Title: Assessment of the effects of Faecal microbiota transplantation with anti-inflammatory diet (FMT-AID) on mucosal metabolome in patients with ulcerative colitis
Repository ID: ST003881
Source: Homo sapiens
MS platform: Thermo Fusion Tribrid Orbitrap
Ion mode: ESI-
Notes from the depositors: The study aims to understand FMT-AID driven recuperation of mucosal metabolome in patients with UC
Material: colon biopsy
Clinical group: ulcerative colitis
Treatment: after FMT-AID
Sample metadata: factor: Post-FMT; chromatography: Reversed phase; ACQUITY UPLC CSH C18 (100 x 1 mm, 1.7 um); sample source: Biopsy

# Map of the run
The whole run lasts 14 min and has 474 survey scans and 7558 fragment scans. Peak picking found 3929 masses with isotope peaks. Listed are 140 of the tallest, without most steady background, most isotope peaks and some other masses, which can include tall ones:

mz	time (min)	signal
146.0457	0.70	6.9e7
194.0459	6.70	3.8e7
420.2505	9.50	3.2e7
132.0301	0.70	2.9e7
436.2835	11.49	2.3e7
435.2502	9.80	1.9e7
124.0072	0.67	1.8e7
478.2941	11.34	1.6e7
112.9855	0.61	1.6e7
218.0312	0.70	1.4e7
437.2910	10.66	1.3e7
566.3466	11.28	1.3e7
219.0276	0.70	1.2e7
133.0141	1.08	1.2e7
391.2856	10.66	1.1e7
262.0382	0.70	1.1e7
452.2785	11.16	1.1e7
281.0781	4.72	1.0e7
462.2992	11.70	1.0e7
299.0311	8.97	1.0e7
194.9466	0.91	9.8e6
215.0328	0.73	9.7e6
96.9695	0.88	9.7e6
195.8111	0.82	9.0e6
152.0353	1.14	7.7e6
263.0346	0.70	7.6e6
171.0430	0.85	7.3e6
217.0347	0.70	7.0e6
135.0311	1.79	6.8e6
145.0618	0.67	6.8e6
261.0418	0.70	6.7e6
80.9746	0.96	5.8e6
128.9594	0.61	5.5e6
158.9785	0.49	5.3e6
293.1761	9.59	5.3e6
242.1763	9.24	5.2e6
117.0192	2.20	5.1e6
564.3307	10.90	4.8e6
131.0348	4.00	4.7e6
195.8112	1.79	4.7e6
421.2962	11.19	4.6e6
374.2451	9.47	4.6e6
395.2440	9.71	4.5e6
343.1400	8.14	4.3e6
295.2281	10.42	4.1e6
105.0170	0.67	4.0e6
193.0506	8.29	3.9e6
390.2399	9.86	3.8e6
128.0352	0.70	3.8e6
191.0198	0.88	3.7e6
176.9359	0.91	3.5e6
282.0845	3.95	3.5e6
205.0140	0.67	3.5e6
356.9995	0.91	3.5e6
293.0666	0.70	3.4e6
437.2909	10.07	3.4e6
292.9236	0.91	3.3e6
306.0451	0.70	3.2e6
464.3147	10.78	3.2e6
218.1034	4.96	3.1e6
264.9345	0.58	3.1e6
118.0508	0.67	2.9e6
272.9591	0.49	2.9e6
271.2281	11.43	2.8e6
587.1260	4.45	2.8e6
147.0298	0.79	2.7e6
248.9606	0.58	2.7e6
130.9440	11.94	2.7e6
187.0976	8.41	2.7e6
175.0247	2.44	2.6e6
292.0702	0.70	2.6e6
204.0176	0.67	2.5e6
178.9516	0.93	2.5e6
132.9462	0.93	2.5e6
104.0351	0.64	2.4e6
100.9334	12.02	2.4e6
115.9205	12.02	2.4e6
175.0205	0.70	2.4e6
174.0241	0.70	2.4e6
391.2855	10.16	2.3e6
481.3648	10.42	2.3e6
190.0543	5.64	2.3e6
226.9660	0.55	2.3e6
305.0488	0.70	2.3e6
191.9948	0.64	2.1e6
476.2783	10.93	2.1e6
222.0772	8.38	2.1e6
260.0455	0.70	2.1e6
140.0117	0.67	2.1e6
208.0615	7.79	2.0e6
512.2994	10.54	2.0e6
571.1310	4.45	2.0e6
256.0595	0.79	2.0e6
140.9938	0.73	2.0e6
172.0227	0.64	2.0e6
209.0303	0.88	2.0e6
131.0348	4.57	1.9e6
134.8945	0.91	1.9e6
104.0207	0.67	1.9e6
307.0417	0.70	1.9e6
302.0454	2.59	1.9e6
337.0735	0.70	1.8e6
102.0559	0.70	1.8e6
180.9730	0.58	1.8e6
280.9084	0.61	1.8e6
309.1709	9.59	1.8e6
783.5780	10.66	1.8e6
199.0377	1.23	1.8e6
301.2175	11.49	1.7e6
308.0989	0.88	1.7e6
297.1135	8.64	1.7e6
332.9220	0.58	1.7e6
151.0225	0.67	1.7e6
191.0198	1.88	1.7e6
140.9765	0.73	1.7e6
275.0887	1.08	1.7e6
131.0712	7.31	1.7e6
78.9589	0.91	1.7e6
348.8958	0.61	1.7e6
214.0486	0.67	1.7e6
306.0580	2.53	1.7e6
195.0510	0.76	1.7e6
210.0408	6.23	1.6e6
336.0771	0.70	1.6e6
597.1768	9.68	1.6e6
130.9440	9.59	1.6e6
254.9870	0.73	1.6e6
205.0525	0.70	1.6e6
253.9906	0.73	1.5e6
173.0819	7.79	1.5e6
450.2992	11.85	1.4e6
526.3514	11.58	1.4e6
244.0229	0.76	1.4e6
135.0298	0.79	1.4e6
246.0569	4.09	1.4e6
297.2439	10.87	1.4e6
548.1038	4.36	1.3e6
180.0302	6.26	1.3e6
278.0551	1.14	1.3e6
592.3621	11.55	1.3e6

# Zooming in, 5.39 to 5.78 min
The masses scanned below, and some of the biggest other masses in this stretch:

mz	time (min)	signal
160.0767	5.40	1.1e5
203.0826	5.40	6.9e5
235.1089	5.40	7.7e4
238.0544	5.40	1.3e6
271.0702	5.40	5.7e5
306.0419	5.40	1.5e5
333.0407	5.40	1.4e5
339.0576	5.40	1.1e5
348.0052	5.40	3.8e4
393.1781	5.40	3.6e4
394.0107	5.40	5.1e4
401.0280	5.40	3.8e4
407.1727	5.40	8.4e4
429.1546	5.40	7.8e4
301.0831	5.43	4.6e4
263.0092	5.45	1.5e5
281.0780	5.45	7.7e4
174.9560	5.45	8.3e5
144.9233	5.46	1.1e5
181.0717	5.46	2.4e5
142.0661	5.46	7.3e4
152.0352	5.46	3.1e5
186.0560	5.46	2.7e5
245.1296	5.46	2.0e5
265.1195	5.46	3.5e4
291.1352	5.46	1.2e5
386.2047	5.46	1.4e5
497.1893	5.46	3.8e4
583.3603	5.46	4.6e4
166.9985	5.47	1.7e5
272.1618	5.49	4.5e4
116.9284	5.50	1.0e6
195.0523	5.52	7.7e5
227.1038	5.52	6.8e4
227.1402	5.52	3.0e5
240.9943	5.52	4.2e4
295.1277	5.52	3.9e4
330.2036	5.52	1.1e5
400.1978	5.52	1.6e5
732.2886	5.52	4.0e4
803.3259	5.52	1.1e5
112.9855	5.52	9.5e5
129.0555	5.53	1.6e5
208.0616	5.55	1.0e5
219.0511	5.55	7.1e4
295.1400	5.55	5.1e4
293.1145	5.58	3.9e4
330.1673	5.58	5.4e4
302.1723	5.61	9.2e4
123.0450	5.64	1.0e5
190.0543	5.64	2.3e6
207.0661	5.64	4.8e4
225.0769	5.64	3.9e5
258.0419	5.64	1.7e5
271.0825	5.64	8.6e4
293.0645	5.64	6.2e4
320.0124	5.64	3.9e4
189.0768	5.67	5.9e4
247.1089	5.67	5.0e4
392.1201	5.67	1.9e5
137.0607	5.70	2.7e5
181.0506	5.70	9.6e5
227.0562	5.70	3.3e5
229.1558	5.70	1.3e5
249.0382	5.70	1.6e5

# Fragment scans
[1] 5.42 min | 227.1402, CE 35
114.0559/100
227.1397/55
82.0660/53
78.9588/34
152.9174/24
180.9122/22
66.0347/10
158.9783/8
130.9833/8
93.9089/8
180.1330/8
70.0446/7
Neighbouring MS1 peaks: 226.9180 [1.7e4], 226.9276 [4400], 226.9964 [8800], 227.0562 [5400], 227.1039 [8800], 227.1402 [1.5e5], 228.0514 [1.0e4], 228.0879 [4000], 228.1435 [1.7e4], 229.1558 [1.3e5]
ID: [M-H]- of C11H20N2O3; probably Leucylproline, CC(C)CC(N)C(=O)N1CCCC1C(=O)O or a near isomer.
Peak formulas, by exact mass:
227.1397 = C11H19N2O3- precursor
114.0559 = C5H8NO2-
82.0660 = C5H8N-
66.0347 = C4H4N-

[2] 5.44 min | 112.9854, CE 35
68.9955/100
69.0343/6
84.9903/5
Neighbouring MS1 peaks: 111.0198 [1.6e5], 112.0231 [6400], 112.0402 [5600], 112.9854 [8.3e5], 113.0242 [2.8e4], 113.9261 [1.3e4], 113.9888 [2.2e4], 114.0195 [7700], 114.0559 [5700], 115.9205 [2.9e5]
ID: [M-H]- of C2HF3O2, probably Trifluoroacetic acid, O=C(O)C(F)(F)F. Class: Carboxylic acids and derivatives.
Possible structures for C2HF3O2 [M-H]- (probability):
0.81 Trifluoroacetic acid, O=C(O)C(F)(F)F
0.19 other
Peak formulas, by exact mass:
84.9903 = CF3O- (CO lost)
68.9955 = CF3- (CO2 lost)

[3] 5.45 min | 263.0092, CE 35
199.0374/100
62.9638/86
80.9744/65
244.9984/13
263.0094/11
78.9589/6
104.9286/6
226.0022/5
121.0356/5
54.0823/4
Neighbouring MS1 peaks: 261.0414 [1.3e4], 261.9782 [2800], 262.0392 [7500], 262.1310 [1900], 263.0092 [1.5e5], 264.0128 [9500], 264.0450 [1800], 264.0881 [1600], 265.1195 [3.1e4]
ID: Tentative composition C5H13O8P2-.
Peak formulas, by exact mass:
263.0094 = C5H13O8P2- precursor
244.9984 = C5H11O7P2- (H2O lost)
80.9744 = H2O3P-
78.9589 = O3P-

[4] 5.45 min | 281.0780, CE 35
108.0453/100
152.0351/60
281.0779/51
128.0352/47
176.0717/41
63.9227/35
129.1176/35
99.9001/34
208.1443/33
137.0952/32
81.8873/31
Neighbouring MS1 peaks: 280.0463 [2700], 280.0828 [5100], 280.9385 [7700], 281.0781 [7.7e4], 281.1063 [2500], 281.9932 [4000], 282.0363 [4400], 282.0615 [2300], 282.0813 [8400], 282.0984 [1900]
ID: Tentative composition C12H13N2O6-.
Possible structures for C12H14N2O6 [M-H]- (probability):
0.20 NC(CCC(=O)Nc1ccc(O)c(C(=O)O)c1)C(=O)O
0.04 NC(CCC(=O)O)C(=O)Nc1ccc(O)c(C(=O)O)c1
0.76 other
Peak formulas, by exact mass:
281.0779 = C12H13N2O6- precursor
176.0717 = C10H10NO2-
152.0351 = C7H6NO3-
128.0352 = C5H6NO3-
108.0453 = C6H6NO-

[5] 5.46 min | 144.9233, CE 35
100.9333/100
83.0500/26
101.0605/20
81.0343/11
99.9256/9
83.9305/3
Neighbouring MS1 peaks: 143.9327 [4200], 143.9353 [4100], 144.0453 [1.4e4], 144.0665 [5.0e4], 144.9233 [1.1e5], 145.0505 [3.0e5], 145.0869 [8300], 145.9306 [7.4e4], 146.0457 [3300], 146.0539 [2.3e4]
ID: Reads as inorganic or metal-containing ion. The spectrum may be mixed.

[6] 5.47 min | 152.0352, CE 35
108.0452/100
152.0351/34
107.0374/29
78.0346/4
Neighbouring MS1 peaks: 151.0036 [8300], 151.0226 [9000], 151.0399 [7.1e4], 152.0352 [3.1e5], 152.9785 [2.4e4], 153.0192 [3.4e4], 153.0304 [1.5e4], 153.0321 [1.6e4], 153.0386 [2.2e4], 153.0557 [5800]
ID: C7H6NO3-; most likely C7H7NO3 as [M-H]-. No structure assigned.
Possible structures for C7H7NO3 [M-H]- (probability):
0.23 5-Aminosalicylic acid, Nc1ccc(O)c(C(=O)O)c1
0.14 2-Amino-5-hydroxybenzoic acid, Nc1ccc(O)cc1C(=O)O
0.63 other
Peak formulas, by exact mass:
152.0351 = C7H6NO3- precursor
108.0452 = C6H6NO- (CO2 lost)
107.0374 = C6H5NO-•
78.0346 = C5H4N- (C2H2O3 lost)

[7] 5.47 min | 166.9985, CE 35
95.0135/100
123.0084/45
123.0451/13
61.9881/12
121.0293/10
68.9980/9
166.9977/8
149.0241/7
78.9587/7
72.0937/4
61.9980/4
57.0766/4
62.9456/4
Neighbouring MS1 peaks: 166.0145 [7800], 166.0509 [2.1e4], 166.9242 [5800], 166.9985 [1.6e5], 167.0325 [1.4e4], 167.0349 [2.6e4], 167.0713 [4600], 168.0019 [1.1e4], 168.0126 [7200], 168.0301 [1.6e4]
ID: Tentative composition C7H3O5-. This spectrum alone may not be enough to confirm it.
Peak formulas, by exact mass:
166.9977 = C7H3O5- precursor
95.0135 = C5H3O2- (C2O3 lost)
68.9980 = C3HO2- (C4H2O3 lost)

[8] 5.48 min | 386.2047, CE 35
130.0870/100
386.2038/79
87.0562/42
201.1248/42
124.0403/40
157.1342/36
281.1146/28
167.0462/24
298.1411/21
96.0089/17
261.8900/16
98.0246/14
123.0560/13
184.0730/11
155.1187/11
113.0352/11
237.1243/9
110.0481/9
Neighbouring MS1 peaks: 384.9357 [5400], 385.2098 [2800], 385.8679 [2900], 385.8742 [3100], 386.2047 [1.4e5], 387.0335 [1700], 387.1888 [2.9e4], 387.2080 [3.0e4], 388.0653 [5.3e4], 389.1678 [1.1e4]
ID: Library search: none. Formula: undetermined.

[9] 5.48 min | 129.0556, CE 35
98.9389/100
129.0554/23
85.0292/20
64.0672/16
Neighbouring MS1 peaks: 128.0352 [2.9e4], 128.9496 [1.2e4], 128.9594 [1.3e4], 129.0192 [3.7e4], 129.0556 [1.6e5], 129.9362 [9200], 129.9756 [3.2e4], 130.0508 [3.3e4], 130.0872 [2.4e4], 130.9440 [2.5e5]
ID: Tentative composition C6H9O3-. Some main peaks are unassigned, so the spectrum may be mixed.

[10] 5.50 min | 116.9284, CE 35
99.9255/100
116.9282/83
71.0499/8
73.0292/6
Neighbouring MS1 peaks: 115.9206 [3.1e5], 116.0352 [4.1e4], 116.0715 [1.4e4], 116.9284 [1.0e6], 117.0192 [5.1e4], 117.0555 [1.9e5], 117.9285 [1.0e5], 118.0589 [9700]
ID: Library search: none. Formula: undetermined.

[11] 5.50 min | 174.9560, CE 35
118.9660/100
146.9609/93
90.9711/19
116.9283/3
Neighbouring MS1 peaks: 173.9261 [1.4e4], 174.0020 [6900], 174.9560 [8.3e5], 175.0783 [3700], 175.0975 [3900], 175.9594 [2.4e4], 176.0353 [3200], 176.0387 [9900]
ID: Likely calcium adduct ion: CaC3H3O6-.

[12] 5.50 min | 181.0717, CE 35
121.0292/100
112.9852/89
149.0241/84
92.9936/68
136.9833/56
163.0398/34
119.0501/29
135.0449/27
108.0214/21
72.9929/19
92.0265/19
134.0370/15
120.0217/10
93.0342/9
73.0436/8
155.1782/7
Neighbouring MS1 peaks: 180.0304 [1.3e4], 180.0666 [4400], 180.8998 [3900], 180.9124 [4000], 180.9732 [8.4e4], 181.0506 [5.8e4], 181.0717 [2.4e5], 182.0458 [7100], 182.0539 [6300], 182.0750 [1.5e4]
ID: Tentative composition C6H13O6-. Some main peaks are unassigned, so the spectrum may be mixed.

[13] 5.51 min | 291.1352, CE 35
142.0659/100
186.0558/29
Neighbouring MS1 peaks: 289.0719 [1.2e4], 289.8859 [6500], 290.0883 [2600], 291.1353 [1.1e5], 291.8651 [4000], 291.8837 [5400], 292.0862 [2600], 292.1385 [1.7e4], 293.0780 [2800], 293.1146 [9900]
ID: Tentative composition C15H19N2O4-.
Peak formulas, by exact mass:
186.0558 = C11H8NO2-
142.0659 = C10H8N-

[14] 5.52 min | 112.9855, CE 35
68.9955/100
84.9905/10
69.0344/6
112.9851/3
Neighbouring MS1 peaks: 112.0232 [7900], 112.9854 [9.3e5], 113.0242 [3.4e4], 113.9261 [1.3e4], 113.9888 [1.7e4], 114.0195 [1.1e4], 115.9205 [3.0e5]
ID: [M-H]- of C2HF3O2, probably Trifluoroacetic acid, O=C(O)C(F)(F)F. Class: Carboxylic acids and derivatives.
Possible structures for C2HF3O2 [M-H]- (probability):
0.81 Trifluoroacetic acid, O=C(O)C(F)(F)F
0.19 other
Peak formulas, by exact mass:
112.9851 = C2F3O2- precursor
84.9905 = CF3O- (CO lost)
68.9955 = CF3- (CO2 lost)

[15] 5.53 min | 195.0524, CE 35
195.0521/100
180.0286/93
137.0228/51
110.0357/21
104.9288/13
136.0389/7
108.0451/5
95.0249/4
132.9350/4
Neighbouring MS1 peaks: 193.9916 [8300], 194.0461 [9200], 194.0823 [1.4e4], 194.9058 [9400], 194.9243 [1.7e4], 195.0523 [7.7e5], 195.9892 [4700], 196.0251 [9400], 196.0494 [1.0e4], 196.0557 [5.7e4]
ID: Composition C7H7N4O3-; not identified further.
Peak formulas, by exact mass:
195.0521 = C7H7N4O3- precursor
180.0286 = C6H4N4O3-•
137.0228 = C5H3N3O2-•
110.0357 = C4H4N3O- (C3H3NO2 lost)
108.0451 = C6H6NO- (CHN3O2 lost)
95.0249 = C4H3N2O-

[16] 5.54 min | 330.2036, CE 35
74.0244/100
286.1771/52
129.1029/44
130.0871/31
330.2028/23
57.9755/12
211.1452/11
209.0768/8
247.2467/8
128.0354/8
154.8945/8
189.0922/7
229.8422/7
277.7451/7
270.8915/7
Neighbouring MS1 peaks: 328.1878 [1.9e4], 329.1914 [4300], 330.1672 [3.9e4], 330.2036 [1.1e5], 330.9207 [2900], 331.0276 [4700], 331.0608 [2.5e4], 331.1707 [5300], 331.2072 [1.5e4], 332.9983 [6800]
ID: Tentative composition C15H28N3O5-.
Possible structures for C15H29N3O5 [M-H]- (probability):
0.13 Ile-Leu-Ser, CCC(C)C(N)C(=O)NC(CC(C)C)C(=O)NC(CO)C(=O)O
0.08 Thr-Val-Leu, CC(C)CC(NC(=O)C(NC(=O)C(N)C(C)O)C(C)C)C(=O)O
0.08 Val-Thr-Leu, CC(C)CC(NC(=O)C(NC(=O)C(N)C(C)C)C(C)O)C(=O)O
0.08 Leu-Val-Thr, CC(C)CC(N)C(=O)NC(C(=O)NC(C(=O)O)C(C)O)C(C)C
0.07 Leu-Thr-Val, CC(C)CC(N)C(=O)NC(C(=O)NC(C(=O)O)C(C)C)C(C)O
0.56 other
Peak formulas, by exact mass:
330.2028 = C15H28N3O5- precursor
286.1771 = C13H24N3O4- (C2H4O lost)
211.1452 = C11H19N2O2-
189.0922 = C12H13O2-
130.0871 = C6H12NO2-
129.1029 = C6H13N2O-
128.0354 = C5H6NO3-
74.0244 = C2H4NO2-

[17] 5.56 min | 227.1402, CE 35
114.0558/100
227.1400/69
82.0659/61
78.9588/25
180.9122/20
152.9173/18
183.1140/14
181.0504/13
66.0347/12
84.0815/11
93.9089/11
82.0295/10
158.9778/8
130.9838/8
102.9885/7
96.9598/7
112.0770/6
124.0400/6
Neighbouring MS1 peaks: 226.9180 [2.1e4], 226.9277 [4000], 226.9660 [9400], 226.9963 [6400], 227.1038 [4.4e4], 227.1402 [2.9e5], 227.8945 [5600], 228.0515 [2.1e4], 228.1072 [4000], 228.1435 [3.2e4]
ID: [M-H]- of C11H20N2O3; probably Leucylproline, CC(C)CC(N)C(=O)N1CCCC1C(=O)O or a near isomer.
Peak formulas, by exact mass:
227.1400 = C11H19N2O3- precursor
183.1140 = C9H15N2O2- (C2H4O lost)
124.0400 = C6H6NO2-
114.0558 = C5H8NO2-
112.0770 = C6H10NO-
84.0815 = C5H10N-
82.0659 = C5H8N-
82.0295 = C4H4NO-
66.0347 = C4H4N-

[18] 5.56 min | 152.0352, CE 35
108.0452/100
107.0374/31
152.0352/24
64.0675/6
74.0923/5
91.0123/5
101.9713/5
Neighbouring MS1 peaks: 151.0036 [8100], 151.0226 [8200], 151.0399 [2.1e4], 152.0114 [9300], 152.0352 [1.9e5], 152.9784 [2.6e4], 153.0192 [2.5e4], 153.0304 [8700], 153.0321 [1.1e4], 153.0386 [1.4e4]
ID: C7H6NO3-; most likely C7H7NO3 as [M-H]-. No structure assigned. Class: Benzene and substituted derivatives.
Peak formulas, by exact mass:
152.0352 = C7H6NO3- precursor
108.0452 = C6H6NO- (CO2 lost)
107.0374 = C6H5NO-•

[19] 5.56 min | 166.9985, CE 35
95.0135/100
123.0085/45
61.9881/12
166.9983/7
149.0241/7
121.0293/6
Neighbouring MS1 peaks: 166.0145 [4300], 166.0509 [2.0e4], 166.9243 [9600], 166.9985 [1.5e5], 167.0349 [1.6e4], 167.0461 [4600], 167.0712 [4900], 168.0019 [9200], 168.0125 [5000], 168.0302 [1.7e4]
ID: Composition C7H3O5-; not identified further.
Peak formulas, by exact mass:
166.9983 = C7H3O5- precursor
95.0135 = C5H3O2- (C2O3 lost)

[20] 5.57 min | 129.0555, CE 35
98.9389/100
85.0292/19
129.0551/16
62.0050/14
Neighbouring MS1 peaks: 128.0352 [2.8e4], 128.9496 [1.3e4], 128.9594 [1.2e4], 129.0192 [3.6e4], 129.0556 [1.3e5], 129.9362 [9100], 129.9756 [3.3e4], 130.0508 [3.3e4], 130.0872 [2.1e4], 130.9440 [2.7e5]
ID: Tentative composition C6H9O3-. A better scan would help confirm this. Some main peaks are unassigned, so the spectrum may be mixed.

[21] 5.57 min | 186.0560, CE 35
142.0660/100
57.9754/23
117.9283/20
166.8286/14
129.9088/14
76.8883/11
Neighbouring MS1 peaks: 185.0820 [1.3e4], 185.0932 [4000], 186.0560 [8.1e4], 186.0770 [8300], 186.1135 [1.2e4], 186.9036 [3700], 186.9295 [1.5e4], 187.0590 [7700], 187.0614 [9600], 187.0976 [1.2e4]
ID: C11H8NO2-; most likely C11H9NO2 as [M-H]-. No structure assigned.
Possible structures for C11H9NO2 [M-H]- (probability):
0.10 3-amino-2-naphthoic acid, Nc1cc2ccccc2cc1C(=O)O
0.05 Indoleacrylic acid, O=C(O)C=Cc1c[nH]c2ccccc12
0.85 other
Peak formulas, by exact mass:
142.0660 = C10H8N- (CO2 lost)

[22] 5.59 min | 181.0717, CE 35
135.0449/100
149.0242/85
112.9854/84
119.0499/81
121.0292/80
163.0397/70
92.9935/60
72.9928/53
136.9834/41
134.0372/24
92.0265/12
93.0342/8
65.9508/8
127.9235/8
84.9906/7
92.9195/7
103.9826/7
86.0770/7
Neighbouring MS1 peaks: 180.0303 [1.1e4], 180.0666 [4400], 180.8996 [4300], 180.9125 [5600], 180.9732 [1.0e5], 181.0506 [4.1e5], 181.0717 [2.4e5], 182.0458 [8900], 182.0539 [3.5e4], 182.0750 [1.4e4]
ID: Tentative composition C6H13O6-. Some main peaks are unassigned, so the spectrum may be mixed. The spectrum may be mixed.

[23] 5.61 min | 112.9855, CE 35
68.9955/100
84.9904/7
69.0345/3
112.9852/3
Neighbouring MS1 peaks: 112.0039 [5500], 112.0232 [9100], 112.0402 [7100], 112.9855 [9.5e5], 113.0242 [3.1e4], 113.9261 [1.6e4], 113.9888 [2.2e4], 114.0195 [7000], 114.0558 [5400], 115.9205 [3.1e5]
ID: [M-H]- of C2HF3O2, probably Trifluoroacetic acid, O=C(O)C(F)(F)F. Class: Carboxylic acids and derivatives.
Possible structures for C2HF3O2 [M-H]- (probability):
0.81 Trifluoroacetic acid, O=C(O)C(F)(F)F
0.19 other
Peak formulas, by exact mass:
112.9852 = C2F3O2- precursor
84.9904 = CF3O- (CO lost)
68.9955 = CF3- (CO2 lost)

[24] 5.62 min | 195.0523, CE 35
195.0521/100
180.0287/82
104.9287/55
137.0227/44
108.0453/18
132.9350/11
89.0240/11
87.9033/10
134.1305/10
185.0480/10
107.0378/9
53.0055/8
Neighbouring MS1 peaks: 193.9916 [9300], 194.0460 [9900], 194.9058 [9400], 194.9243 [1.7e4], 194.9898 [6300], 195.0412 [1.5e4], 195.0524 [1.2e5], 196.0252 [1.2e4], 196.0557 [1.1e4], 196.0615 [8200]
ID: C7H7N4O3-; most likely C7H8N4O3 as [M-H]-. No structure assigned.
Peak formulas, by exact mass:
195.0521 = C7H7N4O3- precursor
180.0287 = C6H4N4O3-•
137.0227 = C5H3N3O2-•
108.0453 = C6H6NO- (CHN3O2 lost)
107.0378 = C6H5NO-•
89.0240 = C3H5O3-

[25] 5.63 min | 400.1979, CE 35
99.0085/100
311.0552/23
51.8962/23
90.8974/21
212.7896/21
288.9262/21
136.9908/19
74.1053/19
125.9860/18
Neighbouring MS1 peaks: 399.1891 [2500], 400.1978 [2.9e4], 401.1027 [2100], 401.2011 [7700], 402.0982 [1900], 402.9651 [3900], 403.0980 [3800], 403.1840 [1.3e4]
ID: Tentative composition C19H30NO8-. A better scan would help confirm this. Some main peaks are unassigned, so the spectrum may be mixed.

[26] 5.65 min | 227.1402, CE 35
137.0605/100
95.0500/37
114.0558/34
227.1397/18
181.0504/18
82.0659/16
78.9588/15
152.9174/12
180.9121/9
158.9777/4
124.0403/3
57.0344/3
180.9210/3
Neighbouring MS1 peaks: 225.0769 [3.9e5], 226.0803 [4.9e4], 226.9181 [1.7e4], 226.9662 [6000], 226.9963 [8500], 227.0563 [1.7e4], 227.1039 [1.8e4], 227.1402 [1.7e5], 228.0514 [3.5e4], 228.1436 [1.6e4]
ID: C11H19N2O3-; most likely C11H20N2O3 as [M-H]-. No structure assigned. Class: Carboxylic acids and derivatives.
Possible structures for C11H20N2O3 [M-H]- (probability):
0.08 Leucylproline, CC(C)CC(N)C(=O)N1CCCC1C(=O)O
0.04 H-Ile-Pro-OH, CCC(C)C(N)C(=O)N1CCCC1C(=O)O
0.88 other
Peak formulas, by exact mass:
227.1397 = C11H19N2O3- precursor
137.0605 = C8H9O2- (C3H10N2O lost)
114.0558 = C5H8NO2-
95.0500 = C6H7O-
82.0659 = C5H8N-

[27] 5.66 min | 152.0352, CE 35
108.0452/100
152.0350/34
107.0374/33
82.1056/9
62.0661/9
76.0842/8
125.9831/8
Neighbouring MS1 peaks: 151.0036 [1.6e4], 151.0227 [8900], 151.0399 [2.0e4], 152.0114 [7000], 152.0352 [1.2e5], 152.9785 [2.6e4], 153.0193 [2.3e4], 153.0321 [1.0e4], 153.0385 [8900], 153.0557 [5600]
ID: C7H6NO3-; most likely C7H7NO3 as [M-H]-. No structure assigned.
Peak formulas, by exact mass:
152.0350 = C7H6NO3- precursor
108.0452 = C6H6NO- (CO2 lost)
107.0374 = C6H5NO-•

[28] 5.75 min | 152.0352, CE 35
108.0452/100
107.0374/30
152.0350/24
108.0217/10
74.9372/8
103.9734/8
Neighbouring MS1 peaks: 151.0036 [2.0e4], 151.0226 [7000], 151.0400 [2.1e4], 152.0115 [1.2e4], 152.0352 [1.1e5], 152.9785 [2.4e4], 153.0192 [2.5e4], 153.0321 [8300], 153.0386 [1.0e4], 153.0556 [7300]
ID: C7H6NO3-; most likely C7H7NO3 as [M-H]-. No structure assigned.
Possible structures for C7H7NO3 [M-H]- (probability):
0.23 5-Aminosalicylic acid, Nc1ccc(O)c(C(=O)O)c1
0.14 2-Amino-5-hydroxybenzoic acid, Nc1ccc(O)cc1C(=O)O
0.63 other
Peak formulas, by exact mass:
152.0350 = C7H6NO3- precursor
108.0452 = C6H6NO- (CO2 lost)
107.0374 = C6H5NO-•

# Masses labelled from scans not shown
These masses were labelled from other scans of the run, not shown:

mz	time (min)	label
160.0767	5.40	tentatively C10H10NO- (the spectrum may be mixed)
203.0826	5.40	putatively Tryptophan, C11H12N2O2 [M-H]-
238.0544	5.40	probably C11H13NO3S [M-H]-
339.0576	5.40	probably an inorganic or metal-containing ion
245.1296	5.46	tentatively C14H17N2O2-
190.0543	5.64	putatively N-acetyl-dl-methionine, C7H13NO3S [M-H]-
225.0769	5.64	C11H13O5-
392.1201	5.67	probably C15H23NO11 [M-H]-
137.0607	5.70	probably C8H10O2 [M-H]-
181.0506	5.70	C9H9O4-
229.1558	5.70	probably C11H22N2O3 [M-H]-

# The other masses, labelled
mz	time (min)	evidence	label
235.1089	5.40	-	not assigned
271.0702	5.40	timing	probably [M-H+HCOONa]- of the molecule that gives 203.0826 (putatively Tryptophan)
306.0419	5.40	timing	probably [M-H+HCOONa]- of the molecule that gives 238.0544 (C11H13NO3S)
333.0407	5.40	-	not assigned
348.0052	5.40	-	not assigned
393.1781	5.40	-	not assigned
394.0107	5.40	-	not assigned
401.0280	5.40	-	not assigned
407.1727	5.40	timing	probably [2M-H]- of the molecule that gives 203.0826 (putatively Tryptophan)
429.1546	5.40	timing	probably [2M+Na-2H]- of the molecule that gives 203.0826 (putatively Tryptophan)
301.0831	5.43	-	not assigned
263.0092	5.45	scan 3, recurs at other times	tentatively C5H13O8P2- (perhaps background, or a peak's tail)
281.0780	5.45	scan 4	tentatively C12H13N2O6-
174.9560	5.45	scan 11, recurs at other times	probably a calcium adduct ion (perhaps background, or a peak's tail)
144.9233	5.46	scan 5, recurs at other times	probably an inorganic or metal-containing ion (perhaps background, or a peak's tail)
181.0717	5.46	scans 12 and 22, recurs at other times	tentatively C6H13O6- (the spectrum may be mixed) (perhaps background, or a peak's tail)
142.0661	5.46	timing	probably an in-source fragment of the molecule that gives 186.0560 (C11H9NO2)
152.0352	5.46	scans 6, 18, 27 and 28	probably C7H7NO3 [M-H]-
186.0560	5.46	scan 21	probably C11H9NO2 [M-H]-
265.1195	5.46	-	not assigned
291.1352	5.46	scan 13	tentatively C15H19N2O4-
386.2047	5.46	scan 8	not assigned
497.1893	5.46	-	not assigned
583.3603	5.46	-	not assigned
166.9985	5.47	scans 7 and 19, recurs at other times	tentatively C7H3O5- (perhaps background, or a peak's tail)
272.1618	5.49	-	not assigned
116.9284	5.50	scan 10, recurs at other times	not assigned (perhaps background, or a peak's tail)
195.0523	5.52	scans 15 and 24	probably C7H8N4O3 [M-H]-
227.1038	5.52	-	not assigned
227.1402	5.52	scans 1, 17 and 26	likely Leucylproline or an isomer, C11H20N2O3 [M-H]-
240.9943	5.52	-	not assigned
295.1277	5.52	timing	probably [M-H+HCOONa]- of the molecule that gives 227.1402 (likely Leucylproline or an isomer)
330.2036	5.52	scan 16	tentatively C15H28N3O5-
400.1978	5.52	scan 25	tentatively C19H30NO8- (the spectrum may be mixed)
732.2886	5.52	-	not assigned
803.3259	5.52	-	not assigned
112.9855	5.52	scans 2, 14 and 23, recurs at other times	likely Trifluoroacetic acid, C2HF3O2 [M-H]-, usually a lab contaminant (perhaps background, or a peak's tail)
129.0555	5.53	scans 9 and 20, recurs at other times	tentatively C6H9O3- (the spectrum may be mixed) (perhaps background, or a peak's tail)
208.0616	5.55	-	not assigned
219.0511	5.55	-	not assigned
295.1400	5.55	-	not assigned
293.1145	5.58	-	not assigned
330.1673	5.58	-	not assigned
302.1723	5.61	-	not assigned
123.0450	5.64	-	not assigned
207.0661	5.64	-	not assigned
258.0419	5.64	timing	probably [M-H+HCOONa]- of the molecule that gives 190.0543 (putatively N-acetyl-dl-methionine)
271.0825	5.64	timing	probably [M+HCOO]- of the molecule that gives 225.0769 (C11H14O5)
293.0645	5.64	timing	probably [M-H+HCOONa]- of the molecule that gives 225.0769 (C11H14O5)
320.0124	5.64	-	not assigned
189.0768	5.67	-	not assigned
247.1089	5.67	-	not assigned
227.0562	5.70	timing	probably [M+HCOO]- of the molecule that gives 181.0506 (C9H10O4)
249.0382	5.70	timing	probably [M-H+HCOONa]- of the molecule that gives 181.0506 (C9H10O4)

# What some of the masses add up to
- At 5.40 min, 4 masses probably come from one molecule, putatively Tryptophan (C11H12N2O2): 203.0826 [M-H]-, 271.0702 [M-H+HCOONa]-, 407.1727 [2M-H]- and 429.1546 [2M+Na-2H]-.
- At 5.40 min, 2 masses probably come from one molecule, C11H13NO3S: 238.0544 [M-H]- and 306.0419 [M-H+HCOONa]-.
- At 5.46 min, 2 masses probably come from one molecule, C11H9NO2: 186.0560 [M-H]- and 142.0661 fragment.
- At 5.52 min, 2 masses probably come from one molecule, likely Leucylproline or an isomer (C11H20N2O3): 227.1402 [M-H]- and 295.1277 [M-H+HCOONa]-.
- At 5.64 min, 2 masses probably come from one molecule, putatively N-acetyl-dl-methionine (C7H13NO3S): 190.0543 [M-H]- and 258.0419 [M-H+HCOONa]-.
- At 5.64 min, 3 masses probably come from one molecule, C11H14O5: 225.0769 [M-H]-, 271.0825 [M+HCOO]- and 293.0645 [M-H+HCOONa]-.
- At 5.70 min, 3 masses probably come from one molecule, C9H10O4: 181.0506 [M-H]-, 227.0562 [M+HCOO]- and 249.0382 [M-H+HCOONa]-.